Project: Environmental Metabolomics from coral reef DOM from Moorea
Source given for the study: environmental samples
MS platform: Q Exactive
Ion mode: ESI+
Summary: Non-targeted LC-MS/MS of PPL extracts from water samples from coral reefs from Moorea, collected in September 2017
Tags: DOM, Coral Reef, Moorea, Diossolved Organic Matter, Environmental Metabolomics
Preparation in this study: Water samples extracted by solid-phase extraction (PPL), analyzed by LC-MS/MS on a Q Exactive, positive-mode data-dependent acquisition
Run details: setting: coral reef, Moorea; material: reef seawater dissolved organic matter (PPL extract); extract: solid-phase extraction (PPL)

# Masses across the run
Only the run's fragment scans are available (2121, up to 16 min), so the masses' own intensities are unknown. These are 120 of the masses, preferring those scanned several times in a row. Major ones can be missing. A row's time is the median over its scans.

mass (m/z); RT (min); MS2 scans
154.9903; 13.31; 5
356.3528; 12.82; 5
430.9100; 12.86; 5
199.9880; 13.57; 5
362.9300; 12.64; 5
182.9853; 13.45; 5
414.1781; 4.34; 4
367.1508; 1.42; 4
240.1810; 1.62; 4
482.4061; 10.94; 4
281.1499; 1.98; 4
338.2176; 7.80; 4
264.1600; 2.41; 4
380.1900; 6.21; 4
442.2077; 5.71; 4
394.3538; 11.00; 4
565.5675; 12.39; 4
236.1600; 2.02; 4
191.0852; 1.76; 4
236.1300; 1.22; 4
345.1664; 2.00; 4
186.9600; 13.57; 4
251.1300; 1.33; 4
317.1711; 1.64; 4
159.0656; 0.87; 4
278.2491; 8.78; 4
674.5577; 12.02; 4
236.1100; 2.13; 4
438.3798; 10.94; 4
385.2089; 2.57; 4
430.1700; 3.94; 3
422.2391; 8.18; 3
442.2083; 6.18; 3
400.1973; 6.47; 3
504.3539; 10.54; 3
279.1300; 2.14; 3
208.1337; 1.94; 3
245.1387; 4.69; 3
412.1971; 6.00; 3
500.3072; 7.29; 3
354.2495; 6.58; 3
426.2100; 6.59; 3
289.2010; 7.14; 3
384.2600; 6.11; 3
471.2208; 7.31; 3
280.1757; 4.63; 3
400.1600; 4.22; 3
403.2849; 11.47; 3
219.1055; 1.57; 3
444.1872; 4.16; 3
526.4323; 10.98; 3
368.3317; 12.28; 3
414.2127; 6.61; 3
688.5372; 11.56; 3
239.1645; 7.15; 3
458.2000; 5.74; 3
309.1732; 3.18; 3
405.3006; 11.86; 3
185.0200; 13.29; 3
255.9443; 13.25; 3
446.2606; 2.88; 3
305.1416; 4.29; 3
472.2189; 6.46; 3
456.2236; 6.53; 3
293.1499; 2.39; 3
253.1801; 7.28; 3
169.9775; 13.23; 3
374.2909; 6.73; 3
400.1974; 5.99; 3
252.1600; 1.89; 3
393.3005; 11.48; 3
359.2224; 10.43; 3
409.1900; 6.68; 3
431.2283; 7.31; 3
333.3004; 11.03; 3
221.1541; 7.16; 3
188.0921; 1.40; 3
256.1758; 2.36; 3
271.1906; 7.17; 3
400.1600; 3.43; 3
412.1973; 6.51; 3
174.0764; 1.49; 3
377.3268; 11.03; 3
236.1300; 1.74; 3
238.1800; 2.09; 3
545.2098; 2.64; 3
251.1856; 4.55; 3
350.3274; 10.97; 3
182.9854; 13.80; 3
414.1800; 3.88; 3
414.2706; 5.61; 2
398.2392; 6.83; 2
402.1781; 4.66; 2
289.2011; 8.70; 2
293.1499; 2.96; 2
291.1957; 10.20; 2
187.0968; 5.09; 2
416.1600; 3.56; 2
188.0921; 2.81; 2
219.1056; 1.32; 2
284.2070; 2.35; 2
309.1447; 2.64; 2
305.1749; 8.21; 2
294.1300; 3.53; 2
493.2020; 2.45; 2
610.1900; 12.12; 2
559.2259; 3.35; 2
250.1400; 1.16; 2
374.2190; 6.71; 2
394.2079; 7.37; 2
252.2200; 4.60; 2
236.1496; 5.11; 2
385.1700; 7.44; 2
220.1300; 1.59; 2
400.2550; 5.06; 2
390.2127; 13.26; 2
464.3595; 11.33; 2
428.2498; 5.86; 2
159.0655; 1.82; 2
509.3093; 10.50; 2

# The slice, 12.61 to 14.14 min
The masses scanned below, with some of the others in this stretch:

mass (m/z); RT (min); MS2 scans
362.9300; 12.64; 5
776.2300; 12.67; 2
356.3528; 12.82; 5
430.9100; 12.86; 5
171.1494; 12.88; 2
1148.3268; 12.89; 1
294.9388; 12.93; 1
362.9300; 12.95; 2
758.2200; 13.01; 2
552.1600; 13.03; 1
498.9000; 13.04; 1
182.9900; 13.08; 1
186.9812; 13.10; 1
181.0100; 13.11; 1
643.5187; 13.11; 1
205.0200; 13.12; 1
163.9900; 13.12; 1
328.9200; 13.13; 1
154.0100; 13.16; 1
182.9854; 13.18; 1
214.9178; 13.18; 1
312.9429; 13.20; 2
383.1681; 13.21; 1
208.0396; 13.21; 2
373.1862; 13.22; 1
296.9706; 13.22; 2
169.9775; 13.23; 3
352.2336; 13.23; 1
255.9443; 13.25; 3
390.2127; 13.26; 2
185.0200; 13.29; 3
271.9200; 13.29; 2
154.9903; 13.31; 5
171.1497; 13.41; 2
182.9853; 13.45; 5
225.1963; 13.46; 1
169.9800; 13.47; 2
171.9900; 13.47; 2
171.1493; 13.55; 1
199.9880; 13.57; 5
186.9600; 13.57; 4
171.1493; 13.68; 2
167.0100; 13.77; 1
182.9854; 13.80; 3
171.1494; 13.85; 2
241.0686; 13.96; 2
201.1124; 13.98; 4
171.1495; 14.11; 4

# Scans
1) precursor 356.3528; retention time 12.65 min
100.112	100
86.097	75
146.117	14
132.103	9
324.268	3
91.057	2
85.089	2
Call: [M+H]+ of C22H45NO2; probably 2-(hexadecylamino)-4-methylpentanoic acid, CCCCCCCCCCCCCCCCNC(CC(C)C)C(=O)O or a near isomer.
Peaks: 146.117 C7H16NO2+ | 132.103 C6H14NO2+ | 100.112 C6H14N+ | 86.097 C5H12N+
Candidates for C22H45NO2 [M+H]+, with the chance of each: 2-(hexadecylamino)-4-methylpentanoic acid, CCCCCCCCCCCCCCCCNC(CC(C)C)C(=O)O: 0.40 | 2-(hexadecylamino)-3-methylpentanoic acid, CCCCCCCCCCCCCCCCNC(C(=O)O)C(C)CC: 0.30 | other: 0.30

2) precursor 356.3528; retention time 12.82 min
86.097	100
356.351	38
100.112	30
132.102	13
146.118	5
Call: C22H46NO2+; most likely C22H45NO2 as [M+H]+. No structure assigned.
Peaks: 356.351 C22H46NO2+ (precursor) | 146.118 C7H16NO2+ | 132.102 C6H14NO2+ | 100.112 C6H14N+ | 86.097 C5H12N+

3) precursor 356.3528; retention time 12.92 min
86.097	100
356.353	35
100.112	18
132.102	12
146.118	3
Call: C22H46NO2+; most likely C22H45NO2 as [M+H]+. No structure assigned.
Peaks: 356.353 C22H46NO2+ (precursor) | 132.102 C6H14NO2+ | 100.112 C6H14N+ | 86.097 C5H12N+

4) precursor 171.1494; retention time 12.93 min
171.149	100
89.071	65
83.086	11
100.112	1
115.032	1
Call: C9H19N2O+; most likely C9H18N2O as [M+H]+. No structure assigned.
Peaks: 171.149 C9H19N2O+ (precursor) | 89.071 C3H9N2O+ (C6H10 lost) | 83.086 C6H11+ (C3H8N2O lost)
Candidates for C9H18N2O [M+H]+, with the chance of each: 2-amino-N-cyclohexylpropanamide, CC(N)C(=O)NC1CCCCC1: 0.08 | 2-(methylamino)-N-(1-methylcyclopentyl)acetamide, CNCC(=O)NC1(C)CCCC1: 0.04 | 1-Cyclohexyl-3-ethylurea, CCNC(=O)NC1CCCCC1: 0.04 | other: 0.84

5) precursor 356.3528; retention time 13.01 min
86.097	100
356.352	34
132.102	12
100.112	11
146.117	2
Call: C22H46NO2+; most likely C22H45NO2 as [M+H]+. No structure assigned. Class: Carboxylic acids and derivatives.
Peaks: 356.352 C22H46NO2+ (precursor) | 132.102 C6H14NO2+ | 100.112 C6H14N+ | 86.097 C5H12N+

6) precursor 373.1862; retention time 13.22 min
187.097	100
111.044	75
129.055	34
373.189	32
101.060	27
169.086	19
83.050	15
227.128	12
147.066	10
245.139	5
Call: Ion formula C18H29O8+; adduct and structure open.
Peaks: 373.189 C18H29O8+ (precursor) | 245.139 C12H21O5+ | 227.128 C12H19O4+ | 187.097 C9H15O4+ | 169.086 C9H13O3+ | 147.066 C6H11O4+ | 129.055 C6H9O3+ | 111.044 C6H7O2+ | 101.060 C5H9O2+ | 83.050 C5H7O+

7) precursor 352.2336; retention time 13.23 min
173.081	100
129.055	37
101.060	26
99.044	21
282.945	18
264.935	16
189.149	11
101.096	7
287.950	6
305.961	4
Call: C16H34NO7+; most likely C16H30O7 as [M+NH4]+. No structure assigned.
Peaks: 189.149 C10H21O3+ | 173.081 C8H13O4+ | 129.055 C6H9O3+ | 101.096 C6H13O+ | 101.060 C5H9O2+ | 99.044 C5H7O2+
Candidates for C16H30O7 [M+NH4]+, with the chance of each: CCCCOCCOCCOCCOC(=O)CCCC(=O)OC (in silico): 0.18 | other: 0.82

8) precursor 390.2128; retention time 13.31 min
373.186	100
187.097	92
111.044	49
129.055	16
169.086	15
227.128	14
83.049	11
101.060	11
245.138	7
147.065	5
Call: Ion formula C18H32NO8+; adduct and structure open.
Peaks: 373.186 C18H29O8+ (NH3 lost) | 245.138 C12H21O5+ | 227.128 C12H19O4+ | 187.097 C9H15O4+ | 169.086 C9H13O3+ | 147.065 C6H11O4+ | 129.055 C6H9O3+ | 111.044 C6H7O2+ | 101.060 C5H9O2+ | 83.049 C5H7O+

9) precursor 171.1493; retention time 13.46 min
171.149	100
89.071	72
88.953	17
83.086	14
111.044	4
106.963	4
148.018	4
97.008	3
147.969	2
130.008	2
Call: C9H19N2O+; most likely C9H18N2O as [M+H]+. No structure assigned.
Peaks: 171.149 C9H19N2O+ (precursor) | 89.071 C3H9N2O+ (C6H10 lost) | 83.086 C6H11+ (C3H8N2O lost)

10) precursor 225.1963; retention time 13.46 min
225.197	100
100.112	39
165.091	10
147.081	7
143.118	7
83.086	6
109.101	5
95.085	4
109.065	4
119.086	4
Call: [M+H]+ of C13H24N2O; probably Dicyclohexylurea, O=C(NC1CCCCC1)NC1CCCCC1 or a near isomer.
Peaks: 225.197 C13H25N2O+ (precursor) | 143.118 C7H15N2O+ (C6H10 lost) | 119.086 C9H11+ | 109.101 C8H13+ | 109.065 C7H9O+ | 100.112 C6H14N+ | 95.085 C7H11+ | 83.086 C6H11+
Candidates for C13H24N2O [M+H]+, with the chance of each: Dicyclohexylurea, O=C(NC1CCCCC1)NC1CCCCC1: 0.43 | other: 0.57

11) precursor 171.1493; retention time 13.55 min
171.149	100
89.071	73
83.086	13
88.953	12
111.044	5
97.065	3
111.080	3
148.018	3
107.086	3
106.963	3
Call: C9H19N2O+; most likely C9H18N2O as [M+H]+. No structure assigned.
Peaks: 171.149 C9H19N2O+ (precursor) | 97.065 C6H9O+ (C3H10N2 lost) | 89.071 C3H9N2O+ (C6H10 lost) | 83.086 C6H11+ (C3H8N2O lost)

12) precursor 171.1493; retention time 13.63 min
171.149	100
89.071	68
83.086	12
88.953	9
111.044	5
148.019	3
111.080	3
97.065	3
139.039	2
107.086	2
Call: C9H19N2O+; most likely C9H18N2O as [M+H]+. No structure assigned.
Peaks: 171.149 C9H19N2O+ (precursor) | 111.080 C7H11O+ (C2H8N2 lost) | 89.071 C3H9N2O+ (C6H10 lost) | 83.086 C6H11+ (C3H8N2O lost)

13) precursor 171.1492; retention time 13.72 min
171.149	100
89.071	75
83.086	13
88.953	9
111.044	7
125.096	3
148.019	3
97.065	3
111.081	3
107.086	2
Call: C9H19N2O+; most likely C9H18N2O as [M+H]+. No structure assigned.
Peaks: 171.149 C9H19N2O+ (precursor) | 125.096 C8H13O+ (CH6N2 lost) | 89.071 C3H9N2O+ (C6H10 lost) | 83.086 C6H11+ (C3H8N2O lost)

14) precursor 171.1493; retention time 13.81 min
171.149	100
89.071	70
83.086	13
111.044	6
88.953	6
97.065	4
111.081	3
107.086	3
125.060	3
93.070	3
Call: C9H19N2O+; most likely C9H18N2O as [M+H]+. No structure assigned.
Peaks: 171.149 C9H19N2O+ (precursor) | 111.081 C7H11O+ (C2H8N2 lost) | 107.086 C8H11+ | 97.065 C6H9O+ (C3H10N2 lost) | 89.071 C3H9N2O+ (C6H10 lost) | 83.086 C6H11+ (C3H8N2O lost)

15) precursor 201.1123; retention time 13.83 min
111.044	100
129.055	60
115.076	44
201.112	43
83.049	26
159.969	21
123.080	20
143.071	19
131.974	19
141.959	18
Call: Ion formula C10H17O4+; adduct and structure open.
Peaks: 201.112 C10H17O4+ (precursor) | 143.071 C7H11O3+ (C3H6O lost) | 129.055 C6H9O3+ (C4H8O lost) | 123.080 C8H11O+ (C2H6O3 lost) | 115.076 C6H11O2+ (C4H6O2 lost) | 111.044 C6H7O2+ (C4H10O2 lost) | 83.049 C5H7O+

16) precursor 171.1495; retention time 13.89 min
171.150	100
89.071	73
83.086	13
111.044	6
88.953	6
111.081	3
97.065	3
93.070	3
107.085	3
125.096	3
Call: C9H19N2O+; most likely C9H18N2O as [M+H]+. No structure assigned.
Peaks: 171.150 C9H19N2O+ (precursor) | 125.096 C8H13O+ (CH6N2 lost) | 111.081 C7H11O+ (C2H8N2 lost) | 107.085 C8H11+ | 97.065 C6H9O+ (C3H10N2 lost) | 93.070 C7H9+ | 89.071 C3H9N2O+ (C6H10 lost) | 83.086 C6H11+ (C3H8N2O lost)

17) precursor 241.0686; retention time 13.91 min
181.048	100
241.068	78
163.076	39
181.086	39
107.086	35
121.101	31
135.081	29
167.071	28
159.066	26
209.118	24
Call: C9H14NaO6+; most likely C9H14O6 as [M+Na]+. No structure assigned.
Peaks: 241.068 C9H14NaO6+ (precursor) | 181.048 C7H10NaO4+ (C2H4O2 lost) | 167.071 C9H11O3+ | 159.066 C7H11O4+ (C2H3NaO2 lost)
Candidates for C9H14O6 [M+Na]+, with the chance of each: triacetin, CC(=O)OCC(COC(C)=O)OC(C)=O: 0.16 | other: 0.84

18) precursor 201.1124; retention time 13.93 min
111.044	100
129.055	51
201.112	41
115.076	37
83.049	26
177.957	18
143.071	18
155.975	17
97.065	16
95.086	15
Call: Ion formula C10H17O4+; adduct and structure open.
Peaks: 201.112 C10H17O4+ (precursor) | 143.071 C7H11O3+ (C3H6O lost) | 129.055 C6H9O3+ (C4H8O lost) | 115.076 C6H11O2+ (C4H6O2 lost) | 111.044 C6H7O2+ (C4H10O2 lost) | 97.065 C6H9O+ | 95.086 C7H11+ | 83.049 C5H7O+

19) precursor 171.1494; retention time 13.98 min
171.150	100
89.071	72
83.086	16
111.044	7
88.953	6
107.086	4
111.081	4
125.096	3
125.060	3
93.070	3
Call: C9H19N2O+; most likely C9H18N2O as [M+H]+. No structure assigned.
Peaks: 171.150 C9H19N2O+ (precursor) | 125.096 C8H13O+ (CH6N2 lost) | 111.081 C7H11O+ (C2H8N2 lost) | 107.086 C8H11+ | 93.070 C7H9+ | 89.071 C3H9N2O+ (C6H10 lost) | 83.086 C6H11+ (C3H8N2O lost)

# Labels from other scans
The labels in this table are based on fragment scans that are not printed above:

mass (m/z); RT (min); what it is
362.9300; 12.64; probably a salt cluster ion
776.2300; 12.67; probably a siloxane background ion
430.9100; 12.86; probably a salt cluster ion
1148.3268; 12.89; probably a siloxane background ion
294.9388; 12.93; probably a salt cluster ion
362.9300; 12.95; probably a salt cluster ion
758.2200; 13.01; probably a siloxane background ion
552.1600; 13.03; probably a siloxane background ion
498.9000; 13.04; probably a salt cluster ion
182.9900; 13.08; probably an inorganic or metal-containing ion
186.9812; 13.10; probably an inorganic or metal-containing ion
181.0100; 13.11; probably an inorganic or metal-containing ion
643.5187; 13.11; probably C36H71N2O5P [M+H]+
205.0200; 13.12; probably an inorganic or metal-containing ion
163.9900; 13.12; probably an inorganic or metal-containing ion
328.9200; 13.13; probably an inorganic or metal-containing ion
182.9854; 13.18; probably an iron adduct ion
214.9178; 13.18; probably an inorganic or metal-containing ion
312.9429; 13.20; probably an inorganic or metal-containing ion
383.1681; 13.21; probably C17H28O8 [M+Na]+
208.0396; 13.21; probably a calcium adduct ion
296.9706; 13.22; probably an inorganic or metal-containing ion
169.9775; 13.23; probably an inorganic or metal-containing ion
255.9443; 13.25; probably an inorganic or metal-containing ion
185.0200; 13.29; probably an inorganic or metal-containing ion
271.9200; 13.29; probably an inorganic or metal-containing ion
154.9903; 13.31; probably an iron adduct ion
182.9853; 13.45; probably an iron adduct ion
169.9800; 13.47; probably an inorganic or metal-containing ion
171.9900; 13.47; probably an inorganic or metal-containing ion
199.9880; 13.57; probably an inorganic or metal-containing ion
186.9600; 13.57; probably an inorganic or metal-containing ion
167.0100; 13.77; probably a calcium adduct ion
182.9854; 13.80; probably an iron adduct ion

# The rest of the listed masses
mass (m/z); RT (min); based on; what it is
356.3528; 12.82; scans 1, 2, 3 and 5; likely 2-(hexadecylamino)-4-methylpentanoic acid or an isomer, C22H45NO2 [M+H]+
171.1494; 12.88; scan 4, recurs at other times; probably C9H18N2O [M+H]+ (perhaps background, or a peak's tail)
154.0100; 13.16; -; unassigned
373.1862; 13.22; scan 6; C18H29O8+
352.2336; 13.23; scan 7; probably C16H30O7 [M+NH4]+
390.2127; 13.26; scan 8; C18H32NO8+
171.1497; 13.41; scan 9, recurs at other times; probably C9H18N2O [M+H]+ (perhaps background, or a peak's tail)
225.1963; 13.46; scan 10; likely Dicyclohexylurea or an isomer, C13H24N2O [M+H]+, usually a lab contaminant
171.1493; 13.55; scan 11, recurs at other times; probably C9H18N2O [M+H]+ (perhaps background, or a peak's tail)
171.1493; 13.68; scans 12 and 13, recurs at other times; probably C9H18N2O [M+H]+ (perhaps background, or a peak's tail)
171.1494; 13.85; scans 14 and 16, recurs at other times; probably C9H18N2O [M+H]+ (perhaps background, or a peak's tail)
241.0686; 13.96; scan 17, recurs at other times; probably C9H14O6 [M+Na]+ (perhaps background, or a peak's tail)
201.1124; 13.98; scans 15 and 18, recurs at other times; C10H17O4+ (perhaps background, or a peak's tail)
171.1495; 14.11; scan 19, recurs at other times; probably C9H18N2O [M+H]+ (perhaps background, or a peak's tail)